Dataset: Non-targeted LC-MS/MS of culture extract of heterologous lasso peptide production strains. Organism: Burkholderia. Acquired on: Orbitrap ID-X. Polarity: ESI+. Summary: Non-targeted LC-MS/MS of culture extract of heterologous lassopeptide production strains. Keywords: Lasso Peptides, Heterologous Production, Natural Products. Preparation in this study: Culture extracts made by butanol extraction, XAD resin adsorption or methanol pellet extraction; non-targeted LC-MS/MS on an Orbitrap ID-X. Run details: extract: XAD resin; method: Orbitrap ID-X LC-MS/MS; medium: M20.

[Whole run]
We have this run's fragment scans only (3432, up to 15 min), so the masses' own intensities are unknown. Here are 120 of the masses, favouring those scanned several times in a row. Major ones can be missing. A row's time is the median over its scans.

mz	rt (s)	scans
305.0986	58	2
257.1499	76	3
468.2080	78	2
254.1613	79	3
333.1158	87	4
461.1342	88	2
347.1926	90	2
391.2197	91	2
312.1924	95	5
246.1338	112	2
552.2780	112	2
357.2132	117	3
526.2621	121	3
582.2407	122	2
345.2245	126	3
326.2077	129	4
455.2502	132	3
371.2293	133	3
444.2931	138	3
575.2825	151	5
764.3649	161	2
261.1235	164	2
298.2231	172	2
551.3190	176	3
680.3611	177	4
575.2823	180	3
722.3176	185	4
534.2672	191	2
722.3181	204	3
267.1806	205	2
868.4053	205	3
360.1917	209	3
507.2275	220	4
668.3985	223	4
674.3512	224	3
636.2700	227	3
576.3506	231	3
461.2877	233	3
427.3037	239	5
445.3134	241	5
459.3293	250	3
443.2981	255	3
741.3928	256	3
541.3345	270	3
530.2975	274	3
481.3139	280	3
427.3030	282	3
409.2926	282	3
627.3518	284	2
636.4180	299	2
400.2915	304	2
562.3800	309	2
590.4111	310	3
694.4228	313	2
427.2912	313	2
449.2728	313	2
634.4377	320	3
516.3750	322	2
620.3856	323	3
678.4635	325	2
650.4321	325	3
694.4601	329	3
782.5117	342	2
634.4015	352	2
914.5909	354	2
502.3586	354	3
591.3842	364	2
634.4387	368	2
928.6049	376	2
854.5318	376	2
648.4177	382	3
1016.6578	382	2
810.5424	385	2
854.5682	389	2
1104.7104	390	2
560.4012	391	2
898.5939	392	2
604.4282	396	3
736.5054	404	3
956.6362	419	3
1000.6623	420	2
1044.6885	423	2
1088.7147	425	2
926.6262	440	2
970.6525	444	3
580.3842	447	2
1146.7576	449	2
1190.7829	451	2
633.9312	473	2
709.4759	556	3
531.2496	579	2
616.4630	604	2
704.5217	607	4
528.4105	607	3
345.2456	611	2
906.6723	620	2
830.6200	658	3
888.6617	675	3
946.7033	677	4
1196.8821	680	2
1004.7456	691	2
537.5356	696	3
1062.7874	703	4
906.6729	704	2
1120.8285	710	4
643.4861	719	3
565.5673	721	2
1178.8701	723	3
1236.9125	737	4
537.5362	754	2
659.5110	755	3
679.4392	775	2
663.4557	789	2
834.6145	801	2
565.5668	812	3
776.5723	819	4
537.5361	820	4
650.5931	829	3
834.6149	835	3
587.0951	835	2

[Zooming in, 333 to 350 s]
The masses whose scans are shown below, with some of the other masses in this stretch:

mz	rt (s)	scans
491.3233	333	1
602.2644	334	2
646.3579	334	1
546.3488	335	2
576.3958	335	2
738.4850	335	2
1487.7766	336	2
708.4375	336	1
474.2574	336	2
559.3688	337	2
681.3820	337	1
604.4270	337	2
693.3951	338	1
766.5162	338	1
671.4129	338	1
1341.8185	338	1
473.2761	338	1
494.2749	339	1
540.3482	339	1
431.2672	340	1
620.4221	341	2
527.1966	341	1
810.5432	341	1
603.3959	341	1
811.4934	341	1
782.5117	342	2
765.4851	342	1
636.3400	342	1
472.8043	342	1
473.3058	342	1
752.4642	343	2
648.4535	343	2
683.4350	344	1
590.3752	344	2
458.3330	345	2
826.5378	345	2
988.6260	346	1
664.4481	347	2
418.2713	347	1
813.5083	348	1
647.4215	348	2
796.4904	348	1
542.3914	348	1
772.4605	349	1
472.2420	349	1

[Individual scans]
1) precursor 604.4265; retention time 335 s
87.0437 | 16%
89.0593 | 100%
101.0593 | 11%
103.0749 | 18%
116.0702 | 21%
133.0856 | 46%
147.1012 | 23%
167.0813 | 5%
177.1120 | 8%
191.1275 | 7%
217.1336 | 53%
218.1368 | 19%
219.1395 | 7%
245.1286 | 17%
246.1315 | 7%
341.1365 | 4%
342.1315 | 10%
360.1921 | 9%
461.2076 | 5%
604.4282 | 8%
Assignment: The ion is C28H62NO12+. (p = 0.91). Class: Organooxygen compounds.
Peak formulas, by exact mass:
- 87.0437 C4H7O2+
- 89.0593 C4H9O2+
- 101.0593 C5H9O2+
- 103.0749 C5H11O2+
- 147.1012 C7H15O3+
- 177.1120 C8H17O4+
- 191.1275 C9H19O4+
- 604.4282 C28H62NO12+ (precursor)

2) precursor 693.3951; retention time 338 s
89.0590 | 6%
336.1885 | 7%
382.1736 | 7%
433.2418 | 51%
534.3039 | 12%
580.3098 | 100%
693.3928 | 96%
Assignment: Likely formula C35H54N6O7 ([M+Na]+, ion C35H54N6NaO7+). (p = 0.98). Class: Polypeptides.
Chance of each structure for C35H54N6O7 [M+Na]+:
- CC(C)CC(NC(=O)C(Cc1ccccc1)NC(=O)C1CCCN1C(=O)C1CCCN1C(=O)C(NC(=O)C(N)C(C)C)C(C)C)C(=O)O: 0.45
- CCC(C)C(NC(=O)C(Cc1ccccc1)NC(=O)C1CCCN1C(=O)C1CCCN1C(=O)C(NC(=O)C(N)C(C)C)C(C)C)C(=O)O (in silico): 0.05
- other: 0.50
Peak formulas, by exact mass:
- 534.3039 C28H41N5NaO4+
- 580.3098 C29H43N5NaO6+
- 693.3928 C35H54N6NaO7+ (precursor)

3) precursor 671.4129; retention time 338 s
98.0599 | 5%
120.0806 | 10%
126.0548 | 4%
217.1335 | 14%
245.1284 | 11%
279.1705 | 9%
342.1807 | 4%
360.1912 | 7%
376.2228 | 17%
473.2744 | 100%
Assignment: Appears at about the same time as scan 2, and the two masses fit one molecule, C35H54N6O7, as [M+Na]+ there and [M+H]+ here. That would make the ion C35H55N6O7+.
Chance of each structure for C35H54N6O7 [M+H]+:
- CC(C)CC(NC(=O)C(Cc1ccccc1)NC(=O)C1CCCN1C(=O)C1CCCN1C(=O)C(NC(=O)C(N)C(C)C)C(C)C)C(=O)O: 0.47
- CCC(C)C(NC(=O)C(Cc1ccccc1)NC(=O)C1CCCN1C(=O)C1CCCN1C(=O)C(NC(=O)C(N)C(C)C)C(C)C)C(=O)O (in silico): 0.03
- other: 0.50
Peak formulas, by exact mass:
- 98.0599 C5H8NO+
- 120.0806 C8H10N+
- 126.0548 C6H8NO2+
- 217.1335 C13H17N2O+
- 245.1284 C14H17N2O2+
- 279.1705 C15H23N2O3+
- 342.1807 C19H24N3O3+
- 360.1912 C19H26N3O4+
- 376.2228 C20H30N3O4+
- 473.2744 C25H37N4O5+

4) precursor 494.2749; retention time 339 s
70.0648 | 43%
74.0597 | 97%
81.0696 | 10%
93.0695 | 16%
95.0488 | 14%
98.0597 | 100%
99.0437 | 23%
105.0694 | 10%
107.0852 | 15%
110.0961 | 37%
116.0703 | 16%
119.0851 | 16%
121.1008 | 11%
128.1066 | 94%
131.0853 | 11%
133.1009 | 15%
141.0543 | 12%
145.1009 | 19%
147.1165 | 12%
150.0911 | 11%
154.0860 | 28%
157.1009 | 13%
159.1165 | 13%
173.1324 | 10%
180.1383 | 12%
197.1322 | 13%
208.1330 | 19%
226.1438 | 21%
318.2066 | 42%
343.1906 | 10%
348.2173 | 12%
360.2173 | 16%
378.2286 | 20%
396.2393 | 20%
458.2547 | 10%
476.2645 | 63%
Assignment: The ion is C26H40NO8+. (p = 1.00).
Peak formulas, by exact mass:
- 70.0648 C4H8N+
- 74.0597 C3H8NO+
- 81.0696 C6H9+
- 93.0695 C7H9+
- 95.0488 C6H7O+
- 98.0597 C5H8NO+
- 99.0437 C5H7O2+
- 105.0694 C8H9+
- 107.0852 C8H11+
- 110.0961 C7H12N+
- 116.0703 C5H10NO2+
- 119.0851 C9H11+
- 121.1008 C9H13+
- 128.1066 C7H14NO+
- 131.0853 C10H11+
- 141.0543 C7H9O3+
- 145.1009 C11H13+
- 147.1165 C11H15+
- 150.0911 C9H12NO+
- 154.0860 C8H12NO2+
- 157.1009 C12H13+
- 159.1165 C12H15+
- 173.1324 C13H17+
- 180.1383 C11H18NO+
- 197.1322 C15H17+
- 208.1330 C12H18NO2+
- 226.1438 C12H20NO3+
- 318.2066 C19H28NO3+
- 343.1906 C21H27O4+
- 348.2173 C20H30NO4+
- 360.2173 C21H30NO4+
- 378.2286 C21H32NO5+
- 396.2393 C21H34NO6+
- 458.2547 C26H36NO6+
- 476.2645 C26H38NO7+

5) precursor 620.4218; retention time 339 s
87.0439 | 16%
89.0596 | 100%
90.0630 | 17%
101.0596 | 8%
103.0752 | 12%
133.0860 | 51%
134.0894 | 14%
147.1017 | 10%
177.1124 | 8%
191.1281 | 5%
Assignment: Likely formula C28H58O13 ([M+NH4]+, ion C28H62NO13+). (p = 0.94). Class: Organooxygen compounds.
Peak formulas, by exact mass:
- 87.0439 C4H7O2+
- 89.0596 C4H9O2+
- 101.0596 C5H9O2+
- 103.0752 C5H11O2+
- 147.1017 C7H15O3+
- 177.1124 C8H17O4+
- 191.1281 C9H19O4+

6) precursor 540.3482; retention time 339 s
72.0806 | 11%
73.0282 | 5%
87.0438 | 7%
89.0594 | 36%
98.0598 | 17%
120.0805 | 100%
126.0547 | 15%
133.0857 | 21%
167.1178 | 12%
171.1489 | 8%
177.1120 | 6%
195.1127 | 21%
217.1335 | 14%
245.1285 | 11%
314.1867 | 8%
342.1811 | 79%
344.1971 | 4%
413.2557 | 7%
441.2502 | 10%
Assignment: Small ions: 167.1178 C9H15N2O+, 120.0805 C8H10N+, 89.0594 C4H9O2+, 87.0438 C4H7O2+, 72.0806 C4H10N+. Commonly read as 120.0805 (phenylalanine immonium), 89.0594 (polyethylene glycol unit), though other structures fit.

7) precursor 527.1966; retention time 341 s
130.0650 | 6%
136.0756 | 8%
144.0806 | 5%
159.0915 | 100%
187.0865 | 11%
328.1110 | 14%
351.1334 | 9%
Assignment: Likely formula C26H30N4O6S ([M+H]+, ion C26H31N4O6S+). (p = 1.00). Class: Polypeptides.
Chance of each structure for C26H30N4O6S [M+H]+:
- CSCCC(NC=O)C(=O)NC(Cc1c[nH]c2ccccc12)C(=O)NC(Cc1ccc(O)cc1)C(=O)O (in silico): 0.18
- other: 0.82
Peak formulas, by exact mass:
- 130.0650 C9H8N+
- 136.0756 C8H10NO+
- 144.0806 C10H10N+
- 159.0915 C10H11N2+
- 187.0865 C11H11N2O+

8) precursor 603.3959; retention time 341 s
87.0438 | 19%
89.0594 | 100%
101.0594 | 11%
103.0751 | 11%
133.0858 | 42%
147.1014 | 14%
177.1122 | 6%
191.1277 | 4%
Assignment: Appears at about the same time as scan 5, and the two masses fit one molecule, C28H58O13, as [M+NH4]+ there and [M+H]+ here. Tentatively OCCOCCOCCOCCOCCOCCCCOCCCCOCCOCCOCCOCCOCCO or a related isomer (C28H58O13, [M+H]+). (p = 0.51). Class: Organooxygen compounds.
Peak formulas, by exact mass:
- 87.0438 C4H7O2+
- 89.0594 C4H9O2+
- 101.0594 C5H9O2+
- 103.0751 C5H11O2+
- 147.1014 C7H15O3+
- 177.1122 C8H17O4+
- 191.1277 C9H19O4+

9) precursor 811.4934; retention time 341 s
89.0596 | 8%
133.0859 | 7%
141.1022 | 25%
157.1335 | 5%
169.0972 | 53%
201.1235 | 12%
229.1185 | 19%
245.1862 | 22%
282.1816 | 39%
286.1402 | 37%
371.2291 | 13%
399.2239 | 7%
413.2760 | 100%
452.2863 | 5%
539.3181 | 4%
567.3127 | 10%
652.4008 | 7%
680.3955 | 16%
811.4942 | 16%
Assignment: Small ions: 169.0972 C8H13N2O2+, 141.1022 C7H13N2O+, 89.0596 C4H9O2+.

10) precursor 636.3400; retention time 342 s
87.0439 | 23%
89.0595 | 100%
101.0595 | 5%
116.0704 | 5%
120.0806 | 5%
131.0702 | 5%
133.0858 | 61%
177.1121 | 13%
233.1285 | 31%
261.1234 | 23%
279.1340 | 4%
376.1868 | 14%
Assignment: Likely formula C34H45N5O7 ([M+H]+, ion C34H46N5O7+). (p = 0.98).
Peak formulas, by exact mass:
- 87.0439 C4H7O2+
- 101.0595 C5H9O2+
- 116.0704 C5H10NO2+
- 120.0806 C8H10N+
- 131.0702 C6H11O3+
- 233.1285 C13H17N2O2+
- 261.1234 C14H17N2O3+
- 279.1340 C14H19N2O4+
- 376.1868 C19H26N3O5+

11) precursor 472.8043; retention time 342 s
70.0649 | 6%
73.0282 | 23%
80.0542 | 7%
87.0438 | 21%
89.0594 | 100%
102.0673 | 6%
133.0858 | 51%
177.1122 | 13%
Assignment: Small ions: 89.0594 C4H9O2+, 87.0438 C4H7O2+, 73.0282 C3H5O2+, 70.0649 C4H8N+. Commonly read as 89.0594 (polyethylene glycol unit), though other structures fit.

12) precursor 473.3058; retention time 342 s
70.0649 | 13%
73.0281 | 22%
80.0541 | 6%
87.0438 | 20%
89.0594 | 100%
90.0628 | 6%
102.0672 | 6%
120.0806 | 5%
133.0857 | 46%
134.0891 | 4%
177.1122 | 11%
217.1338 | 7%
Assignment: Ranked ion formulas (unconfirmed): C24H45N2O5S+ 0.11. Small ions: 120.0806 C8H10N+, 89.0594 C4H9O2+, 87.0438 C4H7O2+, 73.0281 C3H5O2+, 70.0649 C4H8N+. Commonly read as 89.0594 (polyethylene glycol unit), though other structures fit.

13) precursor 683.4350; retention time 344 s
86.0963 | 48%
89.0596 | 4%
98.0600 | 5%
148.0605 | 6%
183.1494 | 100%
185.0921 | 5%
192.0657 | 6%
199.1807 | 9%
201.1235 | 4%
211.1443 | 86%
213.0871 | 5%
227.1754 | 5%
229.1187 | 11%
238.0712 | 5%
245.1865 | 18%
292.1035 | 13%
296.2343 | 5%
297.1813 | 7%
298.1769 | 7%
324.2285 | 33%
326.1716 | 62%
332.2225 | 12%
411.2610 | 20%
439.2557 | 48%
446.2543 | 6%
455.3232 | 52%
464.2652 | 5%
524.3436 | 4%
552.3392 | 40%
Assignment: Likely formula C33H58N6O9 ([M+H]+, ion C33H59N6O9+). (p = 0.98).
Peak formulas, by exact mass:
- 86.0963 C5H12N+
- 98.0600 C5H8NO+
- 148.0605 C5H10NO4+
- 183.1494 C10H19N2O+
- 185.0921 C8H13N2O3+
- 192.0657 C10H10NO3+
- 199.1807 C11H23N2O+
- 201.1235 C9H17N2O3+
- 211.1443 C11H19N2O2+
- 213.0871 C9H13N2O4+
- 227.1754 C12H23N2O2+
- 245.1865 C12H25N2O3+
- 298.1769 C14H24N3O4+
- 324.2285 C17H30N3O3+
- 326.1716 C15H24N3O5+
- 332.2225 C20H30NO3+
- 411.2610 C20H35N4O5+
- 439.2557 C21H35N4O6+
- 446.2543 C25H36NO6+
- 464.2652 C25H38NO7+
- 524.3436 C26H46N5O6+
- 552.3392 C27H46N5O7+

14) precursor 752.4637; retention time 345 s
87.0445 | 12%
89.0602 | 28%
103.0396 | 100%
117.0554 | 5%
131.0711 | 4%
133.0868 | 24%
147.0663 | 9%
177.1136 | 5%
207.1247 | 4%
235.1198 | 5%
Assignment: Likely formula C33H66O17 ([M+NH4]+, ion C33H70NO17+). (p = 0.99). Class: Carboxylic acids and derivatives.
Peak formulas, by exact mass:
- 87.0445 C4H7O2+
- 89.0602 C4H9O2+
- 103.0396 C4H7O3+
- 117.0554 C5H9O3+
- 131.0711 C6H11O3+

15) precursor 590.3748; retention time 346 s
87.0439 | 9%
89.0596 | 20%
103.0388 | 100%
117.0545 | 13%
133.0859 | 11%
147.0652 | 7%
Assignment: Likely formula C26H52O13 ([M+NH4]+, ion C26H56NO13+). (p = 0.99). Class: Carboxylic acids and derivatives.
Chance of each structure for C26H52O13 [M+NH4]+:
- COC(=O)COCCOCCOCCOCCOCCOCCOCCOCCOCCOCCOC(C)C: 0.07
- CC(C)(C)OC(=O)COCCOCCOCCOCCOCCOCCOCCOCCOCCOCCO: 0.05
- other: 0.88
Peak formulas, by exact mass:
- 87.0439 C4H7O2+
- 89.0596 C4H9O2+
- 103.0388 C4H7O3+
- 117.0545 C5H9O3+
- 147.0652 C6H11O4+

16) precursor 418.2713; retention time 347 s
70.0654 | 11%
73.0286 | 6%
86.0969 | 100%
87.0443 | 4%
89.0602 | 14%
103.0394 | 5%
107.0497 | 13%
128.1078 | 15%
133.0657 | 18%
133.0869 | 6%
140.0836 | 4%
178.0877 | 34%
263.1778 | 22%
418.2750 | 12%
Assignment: Small ions: 107.0497 C7H7O+, 89.0602 C4H9O2+, 86.0969 C5H12N+, 73.0286 C3H5O2+, 70.0654 C4H8N+. Commonly read as 86.0969 (leucine or isoleucine immonium), though other structures fit.

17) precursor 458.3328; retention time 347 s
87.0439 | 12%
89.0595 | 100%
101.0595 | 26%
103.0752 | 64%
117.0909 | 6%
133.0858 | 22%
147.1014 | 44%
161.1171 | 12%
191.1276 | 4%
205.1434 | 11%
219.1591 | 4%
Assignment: Likely formula C21H44O9 ([M+NH4]+, ion C21H48NO9+). (p = 0.92). Class: Organooxygen compounds.
Peak formulas, by exact mass:
- 87.0439 C4H7O2+
- 89.0595 C4H9O2+
- 101.0595 C5H9O2+
- 103.0752 C5H11O2+
- 117.0909 C6H13O2+
- 147.1014 C7H15O3+
- 161.1171 C8H17O3+
- 191.1276 C9H19O4+
- 205.1434 C10H21O4+
- 219.1591 C11H23O4+

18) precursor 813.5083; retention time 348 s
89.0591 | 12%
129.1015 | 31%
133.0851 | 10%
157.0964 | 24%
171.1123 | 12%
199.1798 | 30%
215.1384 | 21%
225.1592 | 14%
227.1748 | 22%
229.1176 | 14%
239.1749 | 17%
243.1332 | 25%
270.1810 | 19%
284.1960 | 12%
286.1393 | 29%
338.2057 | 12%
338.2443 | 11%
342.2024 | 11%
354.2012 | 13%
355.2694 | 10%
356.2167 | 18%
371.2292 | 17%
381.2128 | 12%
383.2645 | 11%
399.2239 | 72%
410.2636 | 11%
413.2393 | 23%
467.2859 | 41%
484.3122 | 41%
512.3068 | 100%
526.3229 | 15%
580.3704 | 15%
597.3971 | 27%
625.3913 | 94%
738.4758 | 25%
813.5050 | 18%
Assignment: Precursor loses C2H5NO2 to 738.4758. Small ions: 89.0591 C4H9O2+.

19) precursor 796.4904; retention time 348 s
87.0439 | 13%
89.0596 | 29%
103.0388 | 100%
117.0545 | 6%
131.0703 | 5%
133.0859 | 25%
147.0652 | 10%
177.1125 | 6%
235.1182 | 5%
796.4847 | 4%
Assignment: Likely formula C35H70O18 ([M+NH4]+, ion C35H74NO18+). (p = 0.93).
Peak formulas, by exact mass:
- 87.0439 C4H7O2+
- 89.0596 C4H9O2+
- 103.0388 C4H7O3+
- 117.0545 C5H9O3+
- 131.0703 C6H11O3+
- 147.0652 C6H11O4+
- 177.1125 C8H17O4+
- 235.1182 C10H19O6+
- 796.4847 C35H74NO18+ (precursor)

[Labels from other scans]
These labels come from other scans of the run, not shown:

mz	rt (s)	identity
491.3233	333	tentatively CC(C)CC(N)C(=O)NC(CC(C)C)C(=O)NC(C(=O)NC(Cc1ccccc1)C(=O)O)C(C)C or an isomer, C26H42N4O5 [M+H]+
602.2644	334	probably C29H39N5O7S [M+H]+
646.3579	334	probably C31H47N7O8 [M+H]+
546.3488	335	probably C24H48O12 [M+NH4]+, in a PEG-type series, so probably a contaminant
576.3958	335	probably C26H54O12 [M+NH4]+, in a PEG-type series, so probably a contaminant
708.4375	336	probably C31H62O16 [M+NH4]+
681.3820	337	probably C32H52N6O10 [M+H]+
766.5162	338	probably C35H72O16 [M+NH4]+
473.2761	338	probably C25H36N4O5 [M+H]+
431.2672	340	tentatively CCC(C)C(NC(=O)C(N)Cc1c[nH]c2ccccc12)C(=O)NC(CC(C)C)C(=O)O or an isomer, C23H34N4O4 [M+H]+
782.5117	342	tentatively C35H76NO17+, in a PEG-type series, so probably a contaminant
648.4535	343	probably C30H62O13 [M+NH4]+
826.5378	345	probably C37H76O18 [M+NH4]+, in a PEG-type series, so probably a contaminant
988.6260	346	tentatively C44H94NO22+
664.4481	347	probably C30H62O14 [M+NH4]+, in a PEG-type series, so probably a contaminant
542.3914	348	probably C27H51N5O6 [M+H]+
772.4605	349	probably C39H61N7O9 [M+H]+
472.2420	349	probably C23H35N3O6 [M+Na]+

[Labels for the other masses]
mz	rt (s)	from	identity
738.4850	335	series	probably an ethoxylated polymer, in a series with steps of C2H4O
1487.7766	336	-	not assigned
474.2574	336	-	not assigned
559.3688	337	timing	probably [M+H]+ of the molecule that gives 576.3958 (C26H54O12), in a PEG-type series, so probably a contaminant
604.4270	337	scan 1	C28H62NO12+
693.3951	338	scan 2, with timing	probably [M+Na]+ of the molecule that gives 671.4129 (C35H54N6O7)
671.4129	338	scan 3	probably C35H54N6O7 [M+H]+
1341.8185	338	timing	probably [2M+H]+ of the molecule that gives 671.4129 (C35H54N6O7)
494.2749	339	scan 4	C26H40NO8+
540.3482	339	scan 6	not assigned
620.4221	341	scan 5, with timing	probably [M+NH4]+ of the molecule that gives 603.3959 (tentatively OCCOCCOCCOCCOCCOCCCCOCCCCOCCOCCOCCOCCOCCO or an isomer), usually a lab contaminant
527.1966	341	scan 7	probably C26H30N4O6S [M+H]+
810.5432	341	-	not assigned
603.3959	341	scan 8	tentatively OCCOCCOCCOCCOCCOCCCCOCCCCOCCOCCOCCOCCOCCO or an isomer, C28H58O13 [M+H]+, usually a lab contaminant
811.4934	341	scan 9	not assigned
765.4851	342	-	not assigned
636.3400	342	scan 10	probably C34H45N5O7 [M+H]+
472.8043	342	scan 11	not assigned
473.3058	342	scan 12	not assigned
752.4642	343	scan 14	probably C33H66O17 [M+NH4]+
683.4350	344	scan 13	probably C33H58N6O9 [M+H]+
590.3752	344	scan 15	probably C26H52O13 [M+NH4]+, in a PEG-type series, so probably a contaminant
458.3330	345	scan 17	probably C21H44O9 [M+NH4]+, in a PEG-type series, so probably a contaminant
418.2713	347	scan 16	not assigned
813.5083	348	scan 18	not assigned
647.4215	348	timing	probably [M+H]+ of the molecule that gives 664.4481 (C30H62O14), in a PEG-type series, so probably a contaminant
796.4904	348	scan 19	probably C35H70O18 [M+NH4]+

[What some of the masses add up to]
- At 335 s, 2 masses probably come from one molecule, C26H54O12, in a PEG-type series, so probably a contaminant: 576.3958 [M+NH4]+ and 559.3688 [M+H]+.
- At 338 s, 3 masses probably come from one molecule, C35H54N6O7: 671.4129 [M+H]+, 693.3951 [M+Na]+ and 1341.8185 [2M+H]+.
- At 341 s, 2 masses probably come from one molecule, tentatively OCCOCCOCCOCCOCCOCCCCOCCCCOCCOCCOCCOCCOCCO or an isomer (C28H58O13), usually a lab contaminant: 603.3959 [M+H]+ and 620.4221 [M+NH4]+.
- At 347 s, 2 masses probably come from one molecule, C30H62O14, in a PEG-type series, so probably a contaminant: 664.4481 [M+NH4]+ and 647.4215 [M+H]+.